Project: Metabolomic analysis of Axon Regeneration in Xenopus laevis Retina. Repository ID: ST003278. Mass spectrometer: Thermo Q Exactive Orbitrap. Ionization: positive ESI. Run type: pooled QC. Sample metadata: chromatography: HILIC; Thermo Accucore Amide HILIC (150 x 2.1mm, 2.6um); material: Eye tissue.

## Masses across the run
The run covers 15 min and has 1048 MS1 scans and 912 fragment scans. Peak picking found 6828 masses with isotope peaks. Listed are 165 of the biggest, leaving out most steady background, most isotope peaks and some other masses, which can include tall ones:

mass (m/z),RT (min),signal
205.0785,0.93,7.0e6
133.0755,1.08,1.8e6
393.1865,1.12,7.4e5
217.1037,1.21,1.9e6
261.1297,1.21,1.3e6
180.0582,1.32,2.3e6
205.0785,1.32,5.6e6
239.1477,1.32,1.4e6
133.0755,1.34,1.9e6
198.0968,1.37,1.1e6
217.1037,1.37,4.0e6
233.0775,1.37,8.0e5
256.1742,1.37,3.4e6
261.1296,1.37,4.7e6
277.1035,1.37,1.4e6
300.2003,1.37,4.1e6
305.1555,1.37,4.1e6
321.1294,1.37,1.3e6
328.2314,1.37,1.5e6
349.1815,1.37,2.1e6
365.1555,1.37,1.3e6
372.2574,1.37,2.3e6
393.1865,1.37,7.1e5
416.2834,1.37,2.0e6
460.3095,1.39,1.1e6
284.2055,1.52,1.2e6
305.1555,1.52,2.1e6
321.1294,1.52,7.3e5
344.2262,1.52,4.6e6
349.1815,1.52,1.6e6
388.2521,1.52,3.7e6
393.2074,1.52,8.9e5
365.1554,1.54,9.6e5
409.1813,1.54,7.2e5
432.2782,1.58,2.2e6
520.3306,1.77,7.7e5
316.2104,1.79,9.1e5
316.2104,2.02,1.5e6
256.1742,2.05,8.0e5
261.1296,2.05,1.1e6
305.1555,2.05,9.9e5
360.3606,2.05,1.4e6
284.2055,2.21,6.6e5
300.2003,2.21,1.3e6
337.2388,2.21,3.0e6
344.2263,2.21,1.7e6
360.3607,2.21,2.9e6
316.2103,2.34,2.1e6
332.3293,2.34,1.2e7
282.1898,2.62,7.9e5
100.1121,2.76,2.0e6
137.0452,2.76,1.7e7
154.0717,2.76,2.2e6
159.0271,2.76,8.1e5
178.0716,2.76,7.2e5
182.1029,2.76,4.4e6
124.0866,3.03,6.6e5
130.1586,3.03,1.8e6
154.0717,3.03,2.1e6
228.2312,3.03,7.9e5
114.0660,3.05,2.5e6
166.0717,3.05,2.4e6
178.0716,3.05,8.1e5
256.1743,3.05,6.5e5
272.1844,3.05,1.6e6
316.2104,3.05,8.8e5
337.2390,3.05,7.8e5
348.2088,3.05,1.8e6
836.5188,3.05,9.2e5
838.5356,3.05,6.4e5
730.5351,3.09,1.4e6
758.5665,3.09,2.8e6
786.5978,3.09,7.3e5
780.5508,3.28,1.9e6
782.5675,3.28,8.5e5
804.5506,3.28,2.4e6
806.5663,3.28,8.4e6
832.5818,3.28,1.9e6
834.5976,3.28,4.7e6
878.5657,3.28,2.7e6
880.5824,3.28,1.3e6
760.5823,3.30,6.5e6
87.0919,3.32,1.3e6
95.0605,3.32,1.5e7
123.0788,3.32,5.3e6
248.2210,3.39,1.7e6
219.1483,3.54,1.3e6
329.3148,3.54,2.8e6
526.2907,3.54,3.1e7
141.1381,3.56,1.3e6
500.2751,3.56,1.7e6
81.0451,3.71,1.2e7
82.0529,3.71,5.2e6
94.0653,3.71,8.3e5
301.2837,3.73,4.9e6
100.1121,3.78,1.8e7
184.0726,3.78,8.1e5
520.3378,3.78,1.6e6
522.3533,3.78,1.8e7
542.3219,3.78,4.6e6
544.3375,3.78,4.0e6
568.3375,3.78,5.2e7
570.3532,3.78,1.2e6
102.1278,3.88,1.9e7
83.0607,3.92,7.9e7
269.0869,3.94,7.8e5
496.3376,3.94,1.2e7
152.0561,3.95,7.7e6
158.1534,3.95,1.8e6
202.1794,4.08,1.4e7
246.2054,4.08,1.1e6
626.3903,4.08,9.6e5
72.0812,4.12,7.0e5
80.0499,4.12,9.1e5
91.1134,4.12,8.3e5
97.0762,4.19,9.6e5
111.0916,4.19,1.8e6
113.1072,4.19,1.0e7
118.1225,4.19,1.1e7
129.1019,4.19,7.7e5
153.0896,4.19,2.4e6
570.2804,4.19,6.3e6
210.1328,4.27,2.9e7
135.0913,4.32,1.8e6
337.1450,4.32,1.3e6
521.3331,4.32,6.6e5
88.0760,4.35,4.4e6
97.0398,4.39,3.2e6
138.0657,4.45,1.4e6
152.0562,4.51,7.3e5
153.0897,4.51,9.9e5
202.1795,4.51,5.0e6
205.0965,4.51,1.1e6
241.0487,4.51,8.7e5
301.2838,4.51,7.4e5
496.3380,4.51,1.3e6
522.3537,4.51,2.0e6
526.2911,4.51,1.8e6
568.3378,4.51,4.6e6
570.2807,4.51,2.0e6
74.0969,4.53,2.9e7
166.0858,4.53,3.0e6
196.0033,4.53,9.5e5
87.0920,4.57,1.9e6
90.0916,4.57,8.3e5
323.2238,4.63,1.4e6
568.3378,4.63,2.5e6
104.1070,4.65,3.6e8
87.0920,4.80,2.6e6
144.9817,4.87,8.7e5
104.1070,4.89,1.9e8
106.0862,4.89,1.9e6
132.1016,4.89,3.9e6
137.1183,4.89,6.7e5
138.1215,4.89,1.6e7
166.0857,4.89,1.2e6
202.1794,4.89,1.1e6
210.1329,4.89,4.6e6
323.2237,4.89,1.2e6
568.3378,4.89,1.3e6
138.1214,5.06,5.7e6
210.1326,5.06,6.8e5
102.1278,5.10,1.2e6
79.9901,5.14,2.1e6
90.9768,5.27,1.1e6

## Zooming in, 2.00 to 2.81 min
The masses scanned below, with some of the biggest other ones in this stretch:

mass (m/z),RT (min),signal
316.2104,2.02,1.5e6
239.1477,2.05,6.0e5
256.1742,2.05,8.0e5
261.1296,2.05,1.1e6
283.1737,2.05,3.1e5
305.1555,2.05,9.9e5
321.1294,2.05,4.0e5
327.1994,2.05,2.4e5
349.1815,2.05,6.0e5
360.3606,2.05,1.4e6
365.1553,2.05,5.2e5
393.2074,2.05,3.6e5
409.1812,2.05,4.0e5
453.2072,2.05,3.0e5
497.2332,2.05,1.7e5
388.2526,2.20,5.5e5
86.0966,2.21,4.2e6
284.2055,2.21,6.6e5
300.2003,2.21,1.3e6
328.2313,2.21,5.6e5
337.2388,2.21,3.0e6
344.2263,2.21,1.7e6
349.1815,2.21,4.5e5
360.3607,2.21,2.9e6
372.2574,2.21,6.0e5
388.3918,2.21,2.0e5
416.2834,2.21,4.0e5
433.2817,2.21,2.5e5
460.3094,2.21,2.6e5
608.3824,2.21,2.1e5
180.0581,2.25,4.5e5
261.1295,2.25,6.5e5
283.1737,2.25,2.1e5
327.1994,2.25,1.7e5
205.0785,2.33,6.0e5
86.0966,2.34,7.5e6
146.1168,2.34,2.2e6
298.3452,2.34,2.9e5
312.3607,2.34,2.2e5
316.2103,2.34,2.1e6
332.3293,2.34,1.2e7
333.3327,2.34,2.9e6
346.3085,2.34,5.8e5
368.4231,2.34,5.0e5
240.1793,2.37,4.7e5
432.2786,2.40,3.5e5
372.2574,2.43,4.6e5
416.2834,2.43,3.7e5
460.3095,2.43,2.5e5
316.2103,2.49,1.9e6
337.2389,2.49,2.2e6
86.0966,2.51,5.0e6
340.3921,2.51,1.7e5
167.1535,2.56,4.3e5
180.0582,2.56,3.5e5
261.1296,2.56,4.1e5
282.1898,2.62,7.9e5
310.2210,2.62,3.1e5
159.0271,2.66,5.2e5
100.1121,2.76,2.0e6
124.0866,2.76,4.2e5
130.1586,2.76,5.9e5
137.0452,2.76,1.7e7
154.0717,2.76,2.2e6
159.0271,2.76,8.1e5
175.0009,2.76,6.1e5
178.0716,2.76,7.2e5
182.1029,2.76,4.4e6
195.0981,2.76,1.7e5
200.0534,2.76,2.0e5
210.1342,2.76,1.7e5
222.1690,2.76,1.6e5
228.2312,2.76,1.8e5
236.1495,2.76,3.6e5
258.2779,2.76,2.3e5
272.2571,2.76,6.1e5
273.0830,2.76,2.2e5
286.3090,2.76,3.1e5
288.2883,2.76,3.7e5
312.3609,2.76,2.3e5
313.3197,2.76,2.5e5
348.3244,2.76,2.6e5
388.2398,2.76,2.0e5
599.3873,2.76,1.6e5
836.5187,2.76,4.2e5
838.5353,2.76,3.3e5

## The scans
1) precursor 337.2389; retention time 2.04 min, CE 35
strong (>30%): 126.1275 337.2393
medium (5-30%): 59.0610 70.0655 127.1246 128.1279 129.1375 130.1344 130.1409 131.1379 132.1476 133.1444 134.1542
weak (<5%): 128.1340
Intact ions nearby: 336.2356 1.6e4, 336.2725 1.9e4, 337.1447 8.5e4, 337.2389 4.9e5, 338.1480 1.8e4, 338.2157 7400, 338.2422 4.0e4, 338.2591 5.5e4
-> Small ions: 133.1444 C5H17N4+, 126.1275 C8H16N+, 70.0655 C4H8N+. Formula: undetermined. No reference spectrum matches.

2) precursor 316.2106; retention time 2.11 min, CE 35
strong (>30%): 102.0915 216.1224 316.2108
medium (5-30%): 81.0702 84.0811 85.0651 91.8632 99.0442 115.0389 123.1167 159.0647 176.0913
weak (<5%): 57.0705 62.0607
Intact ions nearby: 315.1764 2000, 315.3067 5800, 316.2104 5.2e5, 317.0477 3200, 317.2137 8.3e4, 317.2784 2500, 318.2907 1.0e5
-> [M+H]+ of C16H29NO5; best candidate, uncertain: COC(=O)CCC(=O)OCCN1C(C)(C)CC(O)CC1(C)C. Likely class: Fatty Acyls.
Peak formulas, by exact mass: 316.2108 C16H30NO5+ (precursor); 216.1224 C10H18NO4+; 176.0913 C7H14NO4+; 159.0647 C7H11O4+; 123.1167 C9H15+; 115.0389 C5H7O3+; 102.0915 C5H12NO+; 99.0442 C5H7O2+; 85.0651 C5H9O+; 84.0811 C5H10N+; 81.0702 C6H9+; 62.0607 C2H8NO+; 57.0705 C4H9+
Chance of each structure for C16H29NO5 [M+H]+: COC(=O)CCC(=O)OCCN1C(C)(C)CC(O)CC1(C)C 0.60; C=C(CC(=O)OC)OOCCN1C(C)(C)CC(O)CC1(C)C 0.07; COC(=O)CCC(=O)OCCN1C(C)(C)CCC(O)C1(C)C 0.05; something else 0.28

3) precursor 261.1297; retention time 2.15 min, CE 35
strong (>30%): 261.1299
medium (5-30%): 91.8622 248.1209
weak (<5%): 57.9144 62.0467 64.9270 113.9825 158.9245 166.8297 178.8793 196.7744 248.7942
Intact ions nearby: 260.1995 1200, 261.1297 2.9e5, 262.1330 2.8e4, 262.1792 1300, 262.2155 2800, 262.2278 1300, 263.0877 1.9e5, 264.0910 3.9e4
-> The ion is C10H22NaO6+. Another ion of the same compound would help confirm this.

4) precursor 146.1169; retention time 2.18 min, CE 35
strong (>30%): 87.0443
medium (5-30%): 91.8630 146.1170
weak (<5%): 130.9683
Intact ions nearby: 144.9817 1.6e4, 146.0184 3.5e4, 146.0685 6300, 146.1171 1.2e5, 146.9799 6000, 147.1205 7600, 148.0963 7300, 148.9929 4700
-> [M]+ of C7H16NO2; best candidate, uncertain: Acetylcholine, CC(=O)OCC[N+](C)(C)C. Likely class: Organonitrogen compounds. This scan alone may not settle the call.
Peak formulas, by exact mass: 146.1170 C7H16NO2+ (precursor); 87.0443 C4H7O2+ loss of C3H9N
Chance of each structure for C7H16NO2 [M]+: Acetylcholine, CC(=O)OCC[N+](C)(C)C 0.66; Deoxycarnitine, C[N+](C)(C)CCCC(=O)O 0.05; something else 0.29

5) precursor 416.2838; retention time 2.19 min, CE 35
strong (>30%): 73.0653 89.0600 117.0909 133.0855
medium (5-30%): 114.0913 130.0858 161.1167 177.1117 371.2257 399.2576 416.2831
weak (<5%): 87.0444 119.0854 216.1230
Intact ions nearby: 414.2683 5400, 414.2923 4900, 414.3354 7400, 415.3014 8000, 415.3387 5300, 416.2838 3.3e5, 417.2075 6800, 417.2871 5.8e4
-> [M+NH4]+ of C18H38O9, probably 3,6,9,12,15,18,21,24-octaoxahexacosan-1-ol, CCOCCOCCOCCOCCOCCOCCOCCOCCO. Likely class: Organooxygen compounds.
Peak formulas, by exact mass: 416.2831 C18H42NO9+ (precursor); 399.2576 C18H39O9+ loss of NH3; 216.1230 C10H18NO4+; 177.1117 C8H17O4+; 161.1167 C8H17O3+ (*CCOCCOCCOCC); 133.0855 C6H13O3+; 119.0854 C9H11+; 117.0909 C6H13O2+ (*CCOCCOCC); 89.0600 C4H9O2+; 87.0444 C4H7O2+; 73.0653 C4H9O+ (*CCOCC)
Chance of each structure for C18H38O9 [M+NH4]+: 3,6,9,12,15,18,21,24-octaoxahexacosan-1-ol, CCOCCOCCOCCOCCOCCOCCOCCOCCO 0.72; something else 0.28

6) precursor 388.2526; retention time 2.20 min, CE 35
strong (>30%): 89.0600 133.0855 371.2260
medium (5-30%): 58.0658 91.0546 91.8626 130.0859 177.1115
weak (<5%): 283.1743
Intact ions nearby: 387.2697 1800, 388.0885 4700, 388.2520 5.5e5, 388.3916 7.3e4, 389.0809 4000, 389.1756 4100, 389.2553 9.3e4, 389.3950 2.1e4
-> [M+NH4]+ of C16H34O9, probably Octaethylene glycol, OCCOCCOCCOCCOCCOCCOCCOCCO. Likely class: Organooxygen compounds.
Peak formulas, by exact mass: 283.1743 C12H27O7+ (*OCCOCCOCCOCCOCCOCCO); 177.1115 C8H17O4+ (*CCOCCOCCOCCO); 133.0855 C6H13O3+ (*CCOCCOCCO); 91.0546 C7H7+; 89.0600 C4H9O2+ (*CCOCCO)
Chance of each structure for C16H34O9 [M+NH4]+: Octaethylene glycol, OCCOCCOCCOCCOCCOCCOCCOCCO 0.89; something else 0.11

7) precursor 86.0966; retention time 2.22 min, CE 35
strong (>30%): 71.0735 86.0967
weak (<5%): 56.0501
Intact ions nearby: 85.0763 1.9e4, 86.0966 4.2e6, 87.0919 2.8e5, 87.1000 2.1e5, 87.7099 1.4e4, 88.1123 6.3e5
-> Best ion formula, uncertain: C5H12N+.
Peak formulas, by exact mass: 86.0967 C5H12N+ (precursor); 56.0501 C3H6N+ loss of C2H6
Chance of each structure: n,n,n-trimethylethenaminium, C=C[N+](C)(C)C as [M]+ 0.17; diethyl(methanidylidene)azanium, [CH-]=[N+](CC)CC as [M+H]+ 0.07; N-ethenyl-N-methylethanamine, C=CN(C)CC as [M+H]+ 0.03; something else 0.73

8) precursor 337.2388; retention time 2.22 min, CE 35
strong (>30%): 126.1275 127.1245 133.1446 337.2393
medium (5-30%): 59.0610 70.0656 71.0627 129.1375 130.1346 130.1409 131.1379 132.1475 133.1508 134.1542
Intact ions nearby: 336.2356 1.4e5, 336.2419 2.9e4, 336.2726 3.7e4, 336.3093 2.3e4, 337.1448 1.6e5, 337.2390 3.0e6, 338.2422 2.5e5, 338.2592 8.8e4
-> Small ions: 133.1446 C5H17N4+, 126.1275 C8H16N+. Formula: undetermined. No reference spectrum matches.

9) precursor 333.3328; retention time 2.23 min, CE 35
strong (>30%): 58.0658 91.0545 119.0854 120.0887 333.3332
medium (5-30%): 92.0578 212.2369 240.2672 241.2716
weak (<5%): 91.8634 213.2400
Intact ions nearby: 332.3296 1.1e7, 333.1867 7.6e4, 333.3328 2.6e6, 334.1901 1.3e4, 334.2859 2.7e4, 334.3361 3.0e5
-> Small ions: 119.0854 C9H11+, 91.0545 C7H7+. Commonly read as 91.0545 (benzyl or tropylium), though other structures fit. Formula: undetermined. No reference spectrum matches.

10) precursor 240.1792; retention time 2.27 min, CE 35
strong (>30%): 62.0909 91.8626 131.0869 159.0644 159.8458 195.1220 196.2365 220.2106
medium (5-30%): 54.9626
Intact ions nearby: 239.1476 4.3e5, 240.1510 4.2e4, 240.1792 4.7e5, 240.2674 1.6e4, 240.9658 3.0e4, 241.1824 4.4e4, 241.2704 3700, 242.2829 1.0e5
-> The ion is C10H26NO5+. This scan alone may not settle the call. Much of the strong signal is not assigned to this ion.

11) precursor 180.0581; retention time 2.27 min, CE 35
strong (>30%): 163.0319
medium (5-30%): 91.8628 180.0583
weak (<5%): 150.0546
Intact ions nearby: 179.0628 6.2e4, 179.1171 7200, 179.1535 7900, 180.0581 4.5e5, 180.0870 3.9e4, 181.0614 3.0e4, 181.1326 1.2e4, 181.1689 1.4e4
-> Likely formula C8H9N3S ([M+H]+, ion C8H10N3S+).
Peak formulas, by exact mass: 180.0583 C8H10N3S+ (precursor); 163.0319 C8H7N2S+ loss of NH3

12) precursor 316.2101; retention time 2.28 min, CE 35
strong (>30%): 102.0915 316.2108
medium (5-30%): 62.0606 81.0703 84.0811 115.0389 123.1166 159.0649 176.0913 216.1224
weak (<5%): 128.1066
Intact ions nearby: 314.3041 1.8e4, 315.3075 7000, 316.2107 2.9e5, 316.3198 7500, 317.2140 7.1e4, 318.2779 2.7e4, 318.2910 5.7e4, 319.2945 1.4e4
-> [M+H]+ of C16H29NO5; a weak lead is COC(=O)CCC(=O)OCCN1C(C)(C)CC(O)CC1(C)C or something close to it.
Peak formulas, by exact mass: 316.2108 C16H30NO5+ (precursor); 216.1224 C10H18NO4+; 176.0913 C7H14NO4+; 159.0649 C7H11O4+; 128.1066 C7H14NO+; 123.1166 C9H15+; 115.0389 C5H7O3+; 102.0915 C5H12NO+; 84.0811 C5H10N+; 81.0703 C6H9+; 62.0606 C2H8NO+
Chance of each structure for C16H29NO5 [M+H]+: COC(=O)CCC(=O)OCCN1C(C)(C)CC(O)CC1(C)C 0.16; C=C(CC(=O)OC)OOCCN1C(C)(C)CC(O)CC1(C)C 0.06; COC(=O)CCC(=O)OCCN1C(C)(C)CCC(O)C1(C)C 0.05; COC(=O)CCC(=O)OC1CC(C)(C)N(CCO)C(C)(C)C1 (in silico) 0.03; something else 0.70

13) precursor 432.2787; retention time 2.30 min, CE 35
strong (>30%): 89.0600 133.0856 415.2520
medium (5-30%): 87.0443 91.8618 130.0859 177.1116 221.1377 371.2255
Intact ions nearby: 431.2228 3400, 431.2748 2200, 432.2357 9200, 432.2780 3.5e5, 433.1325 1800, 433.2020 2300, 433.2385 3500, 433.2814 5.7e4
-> [M+NH4]+ of C18H38O10, probably Nonaethylene glycol, OCCOCCOCCOCCOCCOCCOCCOCCOCCO. Likely class: Organooxygen compounds.
Peak formulas, by exact mass: 221.1377 C10H21O5+ (*CCOCCOCCOCCOCCO); 177.1116 C8H17O4+ (*CCOCCOCCOCCO); 133.0856 C6H13O3+ (*CCOCCOCCO); 89.0600 C4H9O2+ (*CCOCCO); 87.0443 C4H7O2+
Chance of each structure for C18H38O10 [M+NH4]+: Nonaethylene glycol, OCCOCCOCCOCCOCCOCCOCCOCCOCCO 0.86; something else 0.14

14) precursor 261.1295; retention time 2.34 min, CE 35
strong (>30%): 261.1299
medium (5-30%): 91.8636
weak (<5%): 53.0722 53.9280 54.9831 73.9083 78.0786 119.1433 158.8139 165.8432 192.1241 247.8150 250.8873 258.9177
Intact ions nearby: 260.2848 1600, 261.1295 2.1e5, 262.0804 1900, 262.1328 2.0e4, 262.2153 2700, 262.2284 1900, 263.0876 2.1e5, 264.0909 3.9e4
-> Best ion formula, uncertain: C10H22NaO6+. Another ion of the same compound would help confirm this.

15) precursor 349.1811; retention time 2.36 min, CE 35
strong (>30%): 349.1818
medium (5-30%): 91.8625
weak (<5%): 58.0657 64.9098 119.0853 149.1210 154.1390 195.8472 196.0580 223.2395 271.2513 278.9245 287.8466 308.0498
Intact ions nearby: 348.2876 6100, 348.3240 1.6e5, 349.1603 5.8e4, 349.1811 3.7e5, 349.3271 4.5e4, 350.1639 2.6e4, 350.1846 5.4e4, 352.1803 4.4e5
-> Best ion formula, uncertain: C14H30NaO8+. Another ion of the same compound would help confirm this.

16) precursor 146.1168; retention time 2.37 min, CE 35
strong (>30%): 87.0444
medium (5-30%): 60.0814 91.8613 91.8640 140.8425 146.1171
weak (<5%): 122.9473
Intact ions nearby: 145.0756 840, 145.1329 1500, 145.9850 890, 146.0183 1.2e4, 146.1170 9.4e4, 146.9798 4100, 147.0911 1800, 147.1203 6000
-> [M]+ of C7H16NO2; best candidate, uncertain: Acetylcholine, CC(=O)OCC[N+](C)(C)C. Likely class: Organonitrogen compounds. This scan alone may not settle the call.
Peak formulas, by exact mass: 146.1171 C7H16NO2+ (precursor); 87.0444 C4H7O2+ loss of C3H9N; 60.0814 C3H10N+ loss of C4H6O2
Chance of each structure for C7H16NO2 [M]+: Acetylcholine, CC(=O)OCC[N+](C)(C)C 0.66; Deoxycarnitine, C[N+](C)(C)CCCC(=O)O 0.05; something else 0.29

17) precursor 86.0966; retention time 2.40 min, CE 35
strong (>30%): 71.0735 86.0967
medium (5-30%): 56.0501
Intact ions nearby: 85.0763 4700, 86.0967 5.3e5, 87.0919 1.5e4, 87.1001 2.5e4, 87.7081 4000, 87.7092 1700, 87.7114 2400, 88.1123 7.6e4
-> Best ion formula, uncertain: C5H12N+.
Peak formulas, by exact mass: 86.0967 C5H12N+ (precursor); 56.0501 C3H6N+ loss of C2H6
Chance of each structure: n,n,n-trimethylethenaminium, C=C[N+](C)(C)C as [M]+ 0.17; diethyl(methanidylidene)azanium, [CH-]=[N+](CC)CC as [M+H]+ 0.07; N-ethenyl-N-methylethanamine, C=CN(C)CC as [M+H]+ 0.03; something else 0.73

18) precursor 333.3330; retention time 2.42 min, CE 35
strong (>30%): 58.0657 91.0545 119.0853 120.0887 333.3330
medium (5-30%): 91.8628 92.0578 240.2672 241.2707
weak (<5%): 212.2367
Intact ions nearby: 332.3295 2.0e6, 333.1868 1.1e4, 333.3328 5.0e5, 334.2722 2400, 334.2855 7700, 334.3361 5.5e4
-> Small ions: 119.0853 C9H11+, 91.0545 C7H7+. Commonly read as 91.0545 (benzyl or tropylium), though other structures fit. Formula: undetermined. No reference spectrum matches.

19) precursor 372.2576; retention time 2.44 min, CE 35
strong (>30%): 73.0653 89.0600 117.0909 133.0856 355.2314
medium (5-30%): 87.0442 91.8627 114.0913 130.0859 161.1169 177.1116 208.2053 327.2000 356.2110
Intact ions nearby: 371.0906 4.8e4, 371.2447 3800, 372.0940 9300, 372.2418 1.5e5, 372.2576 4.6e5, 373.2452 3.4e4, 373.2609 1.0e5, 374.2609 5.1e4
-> [M+NH4]+ of C16H34O8, probably CCOCCOCCOCCOCCOCCOCCOCCO. Likely class: Organooxygen compounds.
Peak formulas, by exact mass: 355.2314 C16H35O8+ loss of NH3; 208.2053 C14H26N+; 177.1116 C8H17O4+; 161.1169 C8H17O3+ (*CCOCCOCCOCC); 133.0856 C6H13O3+; 117.0909 C6H13O2+ (*CCOCCOCC); 89.0600 C4H9O2+; 87.0442 C4H7O2+; 73.0653 C4H9O+ (*CCOCC)
Chance of each structure for C16H34O8 [M+NH4]+: CCOCCOCCOCCOCCOCCOCCOCCO 0.71; something else 0.29

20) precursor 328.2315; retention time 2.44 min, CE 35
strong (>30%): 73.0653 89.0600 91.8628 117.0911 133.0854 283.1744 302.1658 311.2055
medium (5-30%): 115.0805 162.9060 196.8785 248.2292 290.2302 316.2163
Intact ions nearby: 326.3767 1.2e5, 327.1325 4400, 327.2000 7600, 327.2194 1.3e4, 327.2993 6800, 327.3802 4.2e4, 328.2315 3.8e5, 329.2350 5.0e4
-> The ion is C14H34NO7+. Likely class: Organooxygen compounds. This scan alone may not settle the call.
Peak formulas, by exact mass: 311.2055 C14H31O7+ loss of NH3; 283.1744 C12H27O7+ loss of C2H7N; 133.0854 C6H13O3+; 117.0911 C6H13O2+; 89.0600 C4H9O2+; 73.0653 C4H9O+

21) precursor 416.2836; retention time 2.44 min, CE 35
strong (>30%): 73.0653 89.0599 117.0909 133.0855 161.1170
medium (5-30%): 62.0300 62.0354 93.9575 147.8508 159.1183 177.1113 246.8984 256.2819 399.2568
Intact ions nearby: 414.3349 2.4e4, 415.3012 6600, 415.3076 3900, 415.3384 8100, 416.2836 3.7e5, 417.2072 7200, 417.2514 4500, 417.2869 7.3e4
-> Small ions: 161.1170 C8H17O3+, 133.0855 C6H13O3+, 117.0909 C6H13O2+, 89.0599 C4H9O2+. Commonly read as 133.0855 (polyethylene glycol unit), 89.0599 (polyethylene glycol unit), though other structures fit. Formula: undetermined. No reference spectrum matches.

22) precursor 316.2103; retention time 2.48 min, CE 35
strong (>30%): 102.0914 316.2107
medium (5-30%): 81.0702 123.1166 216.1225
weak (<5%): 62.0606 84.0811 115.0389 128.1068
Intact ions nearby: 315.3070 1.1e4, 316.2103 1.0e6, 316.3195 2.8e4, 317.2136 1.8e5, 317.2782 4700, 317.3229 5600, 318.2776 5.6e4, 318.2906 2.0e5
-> Likely formula C16H29NO5 ([M+H]+, ion C16H30NO5+). Likely class: Fatty Acyls.
Peak formulas, by exact mass: 316.2107 C16H30NO5+ (precursor); 216.1225 C10H18NO4+; 128.1068 C7H14NO+; 123.1166 C9H15+; 115.0389 C5H7O3+; 102.0914 C5H12NO+; 84.0811 C5H10N+; 81.0702 C6H9+; 62.0606 C2H8NO+
Chance of each structure for C16H29NO5 [M+H]+: COC(=O)CCC(=O)OCCN1C(C)(C)CC(O)CC1(C)C 0.11; CC1(C)CC(OC(=O)CCCC(=O)O)CC(C)(C)N1CCO (in silico) 0.03; COC(=O)CCC(=O)OC1CC(C)(C)N(CCO)C(C)(C)C1 (in silico) 0.03; something else 0.83

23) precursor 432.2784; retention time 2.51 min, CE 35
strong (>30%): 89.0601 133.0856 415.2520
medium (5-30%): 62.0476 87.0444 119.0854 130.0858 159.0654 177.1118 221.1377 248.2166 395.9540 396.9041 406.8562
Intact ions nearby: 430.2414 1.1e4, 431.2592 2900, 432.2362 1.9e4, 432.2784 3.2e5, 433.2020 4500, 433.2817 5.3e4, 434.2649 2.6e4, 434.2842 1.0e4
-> [M+NH4]+ of C18H38O10, probably Nonaethylene glycol, OCCOCCOCCOCCOCCOCCOCCOCCOCCO. Likely class: Organooxygen compounds.
Peak formulas, by exact mass: 221.1377 C10H21O5+ (*CCOCCOCCOCCOCCO); 177.1118 C8H17O4+ (*CCOCCOCCOCCO); 159.0654 C7H11O4+; 133.0856 C6H13O3+ (*CCOCCOCCO); 119.0854 C9H11+; 89.0601 C4H9O2+ (*CCOCCO); 87.0444 C4H7O2+
Chance of each structure for C18H38O10 [M+NH4]+: Nonaethylene glycol, OCCOCCOCCOCCOCCOCCOCCOCCOCCO 0.84; something else 0.16

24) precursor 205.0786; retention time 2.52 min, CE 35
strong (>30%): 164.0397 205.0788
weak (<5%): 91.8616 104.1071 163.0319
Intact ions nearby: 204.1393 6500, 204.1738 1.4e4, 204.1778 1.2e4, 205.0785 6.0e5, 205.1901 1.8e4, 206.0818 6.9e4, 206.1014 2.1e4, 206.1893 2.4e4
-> Likely formula C11H12N2S ([M+H]+, ion C11H13N2S+). This scan alone may not settle the call.
Peak formulas, by exact mass: 205.0788 C11H13N2S+ (precursor); 164.0397 C8H8N2S+•; 163.0319 C8H7N2S+ loss of C3H6
Chance of each structure for C11H12N2S [M+H]+: 1-methyl-2-prop-2-enylsulfanylbenzimidazole, C=CCSc1nc2ccccc2n1C 0.19; something else 0.81

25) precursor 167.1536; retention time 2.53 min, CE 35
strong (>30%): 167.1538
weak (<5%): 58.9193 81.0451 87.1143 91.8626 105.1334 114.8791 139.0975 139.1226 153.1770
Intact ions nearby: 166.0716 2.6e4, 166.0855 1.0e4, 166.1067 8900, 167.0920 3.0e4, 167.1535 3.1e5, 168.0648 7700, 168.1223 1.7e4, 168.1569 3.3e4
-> Mass differences fit C2H4 to 139.1226. Small ions: 139.1226 C8H15N2+, 81.0451 C4H5N2+. Formula: undetermined. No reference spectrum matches.

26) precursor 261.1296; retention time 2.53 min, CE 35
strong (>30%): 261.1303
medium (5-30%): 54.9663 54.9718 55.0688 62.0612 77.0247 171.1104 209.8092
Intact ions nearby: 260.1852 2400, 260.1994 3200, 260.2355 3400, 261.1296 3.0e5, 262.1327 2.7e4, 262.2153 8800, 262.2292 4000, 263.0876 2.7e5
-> The ion is C10H22NaO6+. Another ion of the same compound would help confirm this.

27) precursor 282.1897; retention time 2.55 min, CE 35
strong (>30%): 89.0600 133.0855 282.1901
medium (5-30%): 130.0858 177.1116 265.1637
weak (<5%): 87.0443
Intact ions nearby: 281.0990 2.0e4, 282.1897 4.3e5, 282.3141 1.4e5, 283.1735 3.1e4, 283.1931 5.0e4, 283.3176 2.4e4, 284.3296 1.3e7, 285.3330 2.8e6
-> [M+NH4]+ of C12H24O6, probably 18-Crown-6, C1COCCOCCOCCOCCOCCO1. Likely class: Organooxygen compounds.
Peak formulas, by exact mass: 282.1901 C12H28NO6+ (precursor); 265.1637 C12H25O6+ loss of NH3; 177.1116 C8H17O4+; 133.0855 C6H13O3+; 89.0600 C4H9O2+; 87.0443 C4H7O2+
Chance of each structure for C12H24O6 [M+NH4]+: 18-Crown-6, C1COCCOCCOCCOCCOCCO1 0.78; something else 0.22

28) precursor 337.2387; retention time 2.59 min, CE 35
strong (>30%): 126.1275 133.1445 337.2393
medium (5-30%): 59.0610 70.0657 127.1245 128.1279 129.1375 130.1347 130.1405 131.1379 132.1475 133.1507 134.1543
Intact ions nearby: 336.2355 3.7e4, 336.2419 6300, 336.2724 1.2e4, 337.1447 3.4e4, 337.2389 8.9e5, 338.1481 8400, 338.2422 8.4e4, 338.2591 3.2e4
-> Small ions: 133.1445 C5H17N4+, 126.1275 C8H16N+. Formula: undetermined. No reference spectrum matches.

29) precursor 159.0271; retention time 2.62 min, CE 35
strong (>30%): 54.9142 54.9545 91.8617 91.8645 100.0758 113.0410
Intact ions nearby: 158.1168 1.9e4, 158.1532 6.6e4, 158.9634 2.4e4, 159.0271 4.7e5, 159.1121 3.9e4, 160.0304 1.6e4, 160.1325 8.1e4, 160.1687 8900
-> The ion is C5H4N4NaO+. Another ion of the same compound would help confirm this. Much of the strong signal is not assigned to this ion.

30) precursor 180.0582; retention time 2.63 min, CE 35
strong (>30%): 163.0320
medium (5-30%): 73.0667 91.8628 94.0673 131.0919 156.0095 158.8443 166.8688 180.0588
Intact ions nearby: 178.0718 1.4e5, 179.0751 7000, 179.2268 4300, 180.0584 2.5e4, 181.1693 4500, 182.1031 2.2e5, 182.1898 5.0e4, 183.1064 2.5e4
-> The ion is C8H10N3S+. This scan alone may not settle the call.
Peak formulas, by exact mass: 180.0588 C8H10N3S+ (precursor); 163.0320 C8H7N2S+ loss of NH3

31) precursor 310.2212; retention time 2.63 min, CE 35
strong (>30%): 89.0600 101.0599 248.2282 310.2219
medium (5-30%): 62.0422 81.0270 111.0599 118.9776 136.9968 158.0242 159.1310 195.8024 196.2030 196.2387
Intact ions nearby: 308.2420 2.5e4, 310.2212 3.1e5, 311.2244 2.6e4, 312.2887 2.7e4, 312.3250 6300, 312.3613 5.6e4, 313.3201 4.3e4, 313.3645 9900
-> Best ion formula, uncertain: C14H32NO6+. Another ion of the same compound would help confirm this.

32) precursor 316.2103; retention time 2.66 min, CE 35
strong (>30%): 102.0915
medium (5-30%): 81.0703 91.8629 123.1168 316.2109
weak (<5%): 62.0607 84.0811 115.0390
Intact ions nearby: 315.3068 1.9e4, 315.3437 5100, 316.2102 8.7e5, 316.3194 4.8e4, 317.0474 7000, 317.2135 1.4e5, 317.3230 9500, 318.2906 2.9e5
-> Likely formula C16H29NO5 ([M+H]+, ion C16H30NO5+).
Peak formulas, by exact mass: 316.2109 C16H30NO5+ (precursor); 123.1168 C9H15+; 115.0390 C5H7O3+; 102.0915 C5H12NO+; 84.0811 C5H10N+; 81.0703 C6H9+; 62.0607 C2H8NO+
Chance of each structure for C16H29NO5 [M+H]+: COC(=O)CCC(=O)OCCN1C(C)(C)CC(O)CC1(C)C 0.11; CC1(C)CC(OC(=O)CCCC(=O)O)CC(C)(C)N1CCO (in silico) 0.03; COC(=O)CCC(=O)OC1CC(C)(C)N(CCO)C(C)(C)C1 (in silico) 0.03; something else 0.83

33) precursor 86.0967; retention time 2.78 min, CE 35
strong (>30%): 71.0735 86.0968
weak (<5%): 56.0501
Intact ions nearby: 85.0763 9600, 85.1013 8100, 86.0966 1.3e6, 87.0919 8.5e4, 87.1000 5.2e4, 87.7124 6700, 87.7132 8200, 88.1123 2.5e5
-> Best ion formula, uncertain: C5H12N+.
Peak formulas, by exact mass: 86.0968 C5H12N+ (precursor); 56.0501 C3H6N+ loss of C2H6
Chance of each structure: n,n,n-trimethylethenaminium, C=C[N+](C)(C)C as [M]+ 0.17; diethyl(methanidylidene)azanium, [CH-]=[N+](CC)CC as [M+H]+ 0.07; N-ethenyl-N-methylethanamine, C=CN(C)CC as [M+H]+ 0.03; something else 0.73

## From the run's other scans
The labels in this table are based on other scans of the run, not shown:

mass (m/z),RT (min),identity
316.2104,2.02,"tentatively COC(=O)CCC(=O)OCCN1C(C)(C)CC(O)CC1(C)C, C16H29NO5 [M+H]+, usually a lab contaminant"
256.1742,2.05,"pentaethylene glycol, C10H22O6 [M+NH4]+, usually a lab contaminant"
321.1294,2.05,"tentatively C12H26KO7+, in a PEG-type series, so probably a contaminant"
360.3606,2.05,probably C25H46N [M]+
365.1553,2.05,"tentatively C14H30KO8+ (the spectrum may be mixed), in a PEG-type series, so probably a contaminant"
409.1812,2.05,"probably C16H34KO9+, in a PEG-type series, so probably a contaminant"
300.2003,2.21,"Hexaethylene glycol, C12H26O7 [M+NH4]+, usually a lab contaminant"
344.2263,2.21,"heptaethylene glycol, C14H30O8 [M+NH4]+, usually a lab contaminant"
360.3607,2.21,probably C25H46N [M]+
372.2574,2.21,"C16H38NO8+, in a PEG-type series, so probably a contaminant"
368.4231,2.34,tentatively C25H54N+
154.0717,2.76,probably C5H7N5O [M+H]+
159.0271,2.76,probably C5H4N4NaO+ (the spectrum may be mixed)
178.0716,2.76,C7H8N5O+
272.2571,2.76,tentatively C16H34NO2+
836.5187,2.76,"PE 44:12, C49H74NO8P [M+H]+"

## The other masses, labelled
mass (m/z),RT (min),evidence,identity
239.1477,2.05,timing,"probably [M+H]+ of the molecule that gives 256.1742 (pentaethylene glycol), usually a lab contaminant"
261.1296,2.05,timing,"probably [M+Na]+ of the molecule that gives 256.1742 (pentaethylene glycol), usually a lab contaminant"
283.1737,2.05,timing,"probably [M+H]+ of the molecule that gives 321.1294 (tentatively C12H26O7), in a PEG-type series, so probably a contaminant"
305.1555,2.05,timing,"probably [M+Na]+ of the molecule that gives 321.1294 (tentatively C12H26O7), in a PEG-type series, so probably a contaminant"
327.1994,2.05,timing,"probably [M+H]+ of the molecule that gives 365.1553 (tentatively C14H30O8), in a PEG-type series, so probably a contaminant"
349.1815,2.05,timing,"probably [M+Na]+ of the molecule that gives 365.1553 (tentatively C14H30O8), in a PEG-type series, so probably a contaminant"
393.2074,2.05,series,"probably a PEG-type polymer or detergent, one of a series with steps of C2H4O"
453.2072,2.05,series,"probably a PEG-type polymer or detergent, one of a series with steps of C2H4O"
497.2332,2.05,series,"probably a PEG-type polymer or detergent, one of a series with steps of C2H4O"
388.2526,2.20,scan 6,"likely Octaethylene glycol, C16H34O9 [M+NH4]+, usually a lab contaminant"
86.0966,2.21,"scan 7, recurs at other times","tentatively C5H12N+ (perhaps background, or a peak's tail)"
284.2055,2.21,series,"probably a PEG-type polymer or detergent, one of a series with steps of C2H4O"
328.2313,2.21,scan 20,"probably C14H34NO7+, in a PEG-type series, so probably a contaminant"
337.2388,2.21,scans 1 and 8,unknown
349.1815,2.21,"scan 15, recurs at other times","tentatively C14H30NaO8+ (perhaps background, or a peak's tail)"
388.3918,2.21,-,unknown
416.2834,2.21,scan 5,"likely 3,6,9,12,15,18,21,24-octaoxahexacosan-1-ol, C18H38O9 [M+NH4]+, usually a lab contaminant"
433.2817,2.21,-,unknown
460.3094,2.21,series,"probably a PEG-type polymer or detergent, one of a series with steps of C2H4O"
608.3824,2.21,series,"probably a PEG-type polymer or detergent, one of a series with steps of C2H4O"
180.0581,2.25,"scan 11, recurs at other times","probably C8H9N3S [M+H]+ (perhaps background, or a peak's tail)"
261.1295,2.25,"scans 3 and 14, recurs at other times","probably C10H22NaO6+ (perhaps background, or a peak's tail)"
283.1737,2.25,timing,"probably [M+H]+ of the molecule that gives 300.2003 (Hexaethylene glycol), usually a lab contaminant"
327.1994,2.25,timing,"probably [M+H]+ of the molecule that gives 344.2263 (heptaethylene glycol), usually a lab contaminant"
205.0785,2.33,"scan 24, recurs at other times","probably C11H12N2S [M+H]+ (perhaps background, or a peak's tail)"
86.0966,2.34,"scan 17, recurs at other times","tentatively C5H12N+ (perhaps background, or a peak's tail)"
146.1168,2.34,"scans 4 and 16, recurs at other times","tentatively Acetylcholine, C7H16NO2 [M]+ (perhaps background, or a peak's tail)"
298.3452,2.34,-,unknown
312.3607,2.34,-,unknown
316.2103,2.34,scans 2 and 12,"tentatively COC(=O)CCC(=O)OCCN1C(C)(C)CC(O)CC1(C)C, C16H29NO5 [M+H]+, usually a lab contaminant"
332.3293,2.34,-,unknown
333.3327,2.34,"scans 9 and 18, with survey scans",probably an isotope peak of 332.3293
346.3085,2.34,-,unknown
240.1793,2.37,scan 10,probably C10H26NO5+ (the spectrum may be mixed)
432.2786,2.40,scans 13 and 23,"likely Nonaethylene glycol, C18H38O10 [M+NH4]+, usually a lab contaminant"
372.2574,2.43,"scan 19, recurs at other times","likely CCOCCOCCOCCOCCOCCOCCOCCO, C16H34O8 [M+NH4]+, usually a lab contaminant (perhaps background, or a peak's tail)"
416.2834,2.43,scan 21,unknown
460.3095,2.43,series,"probably a PEG-type polymer or detergent, one of a series with steps of C2H4O"
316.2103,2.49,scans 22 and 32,probably C16H29NO5 [M+H]+
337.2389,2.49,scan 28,unknown
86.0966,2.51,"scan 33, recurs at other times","tentatively C5H12N+ (perhaps background, or a peak's tail)"
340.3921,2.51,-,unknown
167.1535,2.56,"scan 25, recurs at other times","unknown (perhaps background, or a peak's tail)"
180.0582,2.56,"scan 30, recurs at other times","probably C8H10N3S+ (perhaps background, or a peak's tail)"
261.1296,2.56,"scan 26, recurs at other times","probably C10H22NaO6+ (perhaps background, or a peak's tail)"
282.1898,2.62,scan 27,"likely 18-Crown-6, C12H24O6 [M+NH4]+, usually a lab contaminant"
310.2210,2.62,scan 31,tentatively C14H32NO6+
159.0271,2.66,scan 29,probably C5H4N4NaO+ (the spectrum may be mixed)
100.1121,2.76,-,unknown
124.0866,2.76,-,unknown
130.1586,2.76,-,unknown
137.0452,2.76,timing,probably [M+H-NH3]+ of the molecule that gives 154.0717 (C5H7N5O)
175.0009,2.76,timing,probably [M+K]+ of the molecule that gives 159.0271 (C5H4N4O)
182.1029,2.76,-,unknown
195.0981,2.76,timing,probably [M+NH4]+ of the molecule that gives 178.0716 (C7H7N5O)
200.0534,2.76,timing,probably [M+Na]+ of the molecule that gives 178.0716 (C7H7N5O)
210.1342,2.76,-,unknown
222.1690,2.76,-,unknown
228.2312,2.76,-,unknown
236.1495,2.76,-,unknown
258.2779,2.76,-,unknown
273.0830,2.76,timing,probably [2M+H]+ of the molecule that gives 159.0271 (C5H4N4O)
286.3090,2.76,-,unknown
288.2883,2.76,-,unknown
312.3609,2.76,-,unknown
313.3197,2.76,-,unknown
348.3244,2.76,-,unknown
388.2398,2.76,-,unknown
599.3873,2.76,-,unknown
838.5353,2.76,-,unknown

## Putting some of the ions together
- At 2.05 min, 3 masses probably come from one molecule, pentaethylene glycol (C10H22O6), usually a lab contaminant: 256.1742 [M+NH4]+, 239.1477 [M+H]+ and 261.1296 [M+Na]+.
- At 2.05 min, 3 masses probably come from one molecule, C14H30O8, in a PEG-type series, so probably a contaminant: 365.1553 [M+K]+, 327.1994 [M+H]+ and 349.1815 [M+Na]+.
- At 2.05 min, 3 masses probably come from one molecule, C12H26O7, in a PEG-type series, so probably a contaminant: 321.1294 [M+K]+, 283.1737 [M+H]+ and 305.1555 [M+Na]+.
- At 2.21 min, 2 masses probably come from one molecule, heptaethylene glycol (C14H30O8), usually a lab contaminant: 344.2263 [M+NH4]+ and 327.1994 [M+H]+.
- At 2.21 min, 2 masses probably come from one molecule, Hexaethylene glycol (C12H26O7), usually a lab contaminant: 300.2003 [M+NH4]+ and 283.1737 [M+H]+.
- At 2.76 min, 2 masses probably come from one molecule, C5H7N5O: 154.0717 [M+H]+ and 137.0452 [M+H-NH3]+.
- At 2.76 min, 3 masses probably come from one molecule, C5H4N4O: 159.0271 [M+Na]+, 175.0009 [M+K]+ and 273.0830 [2M+H]+.
- At 2.76 min, 3 masses probably come from one molecule, C7H7N5O: 178.0716 [M+H]+, 200.0534 [M+Na]+ and 195.0981 [M+NH4]+.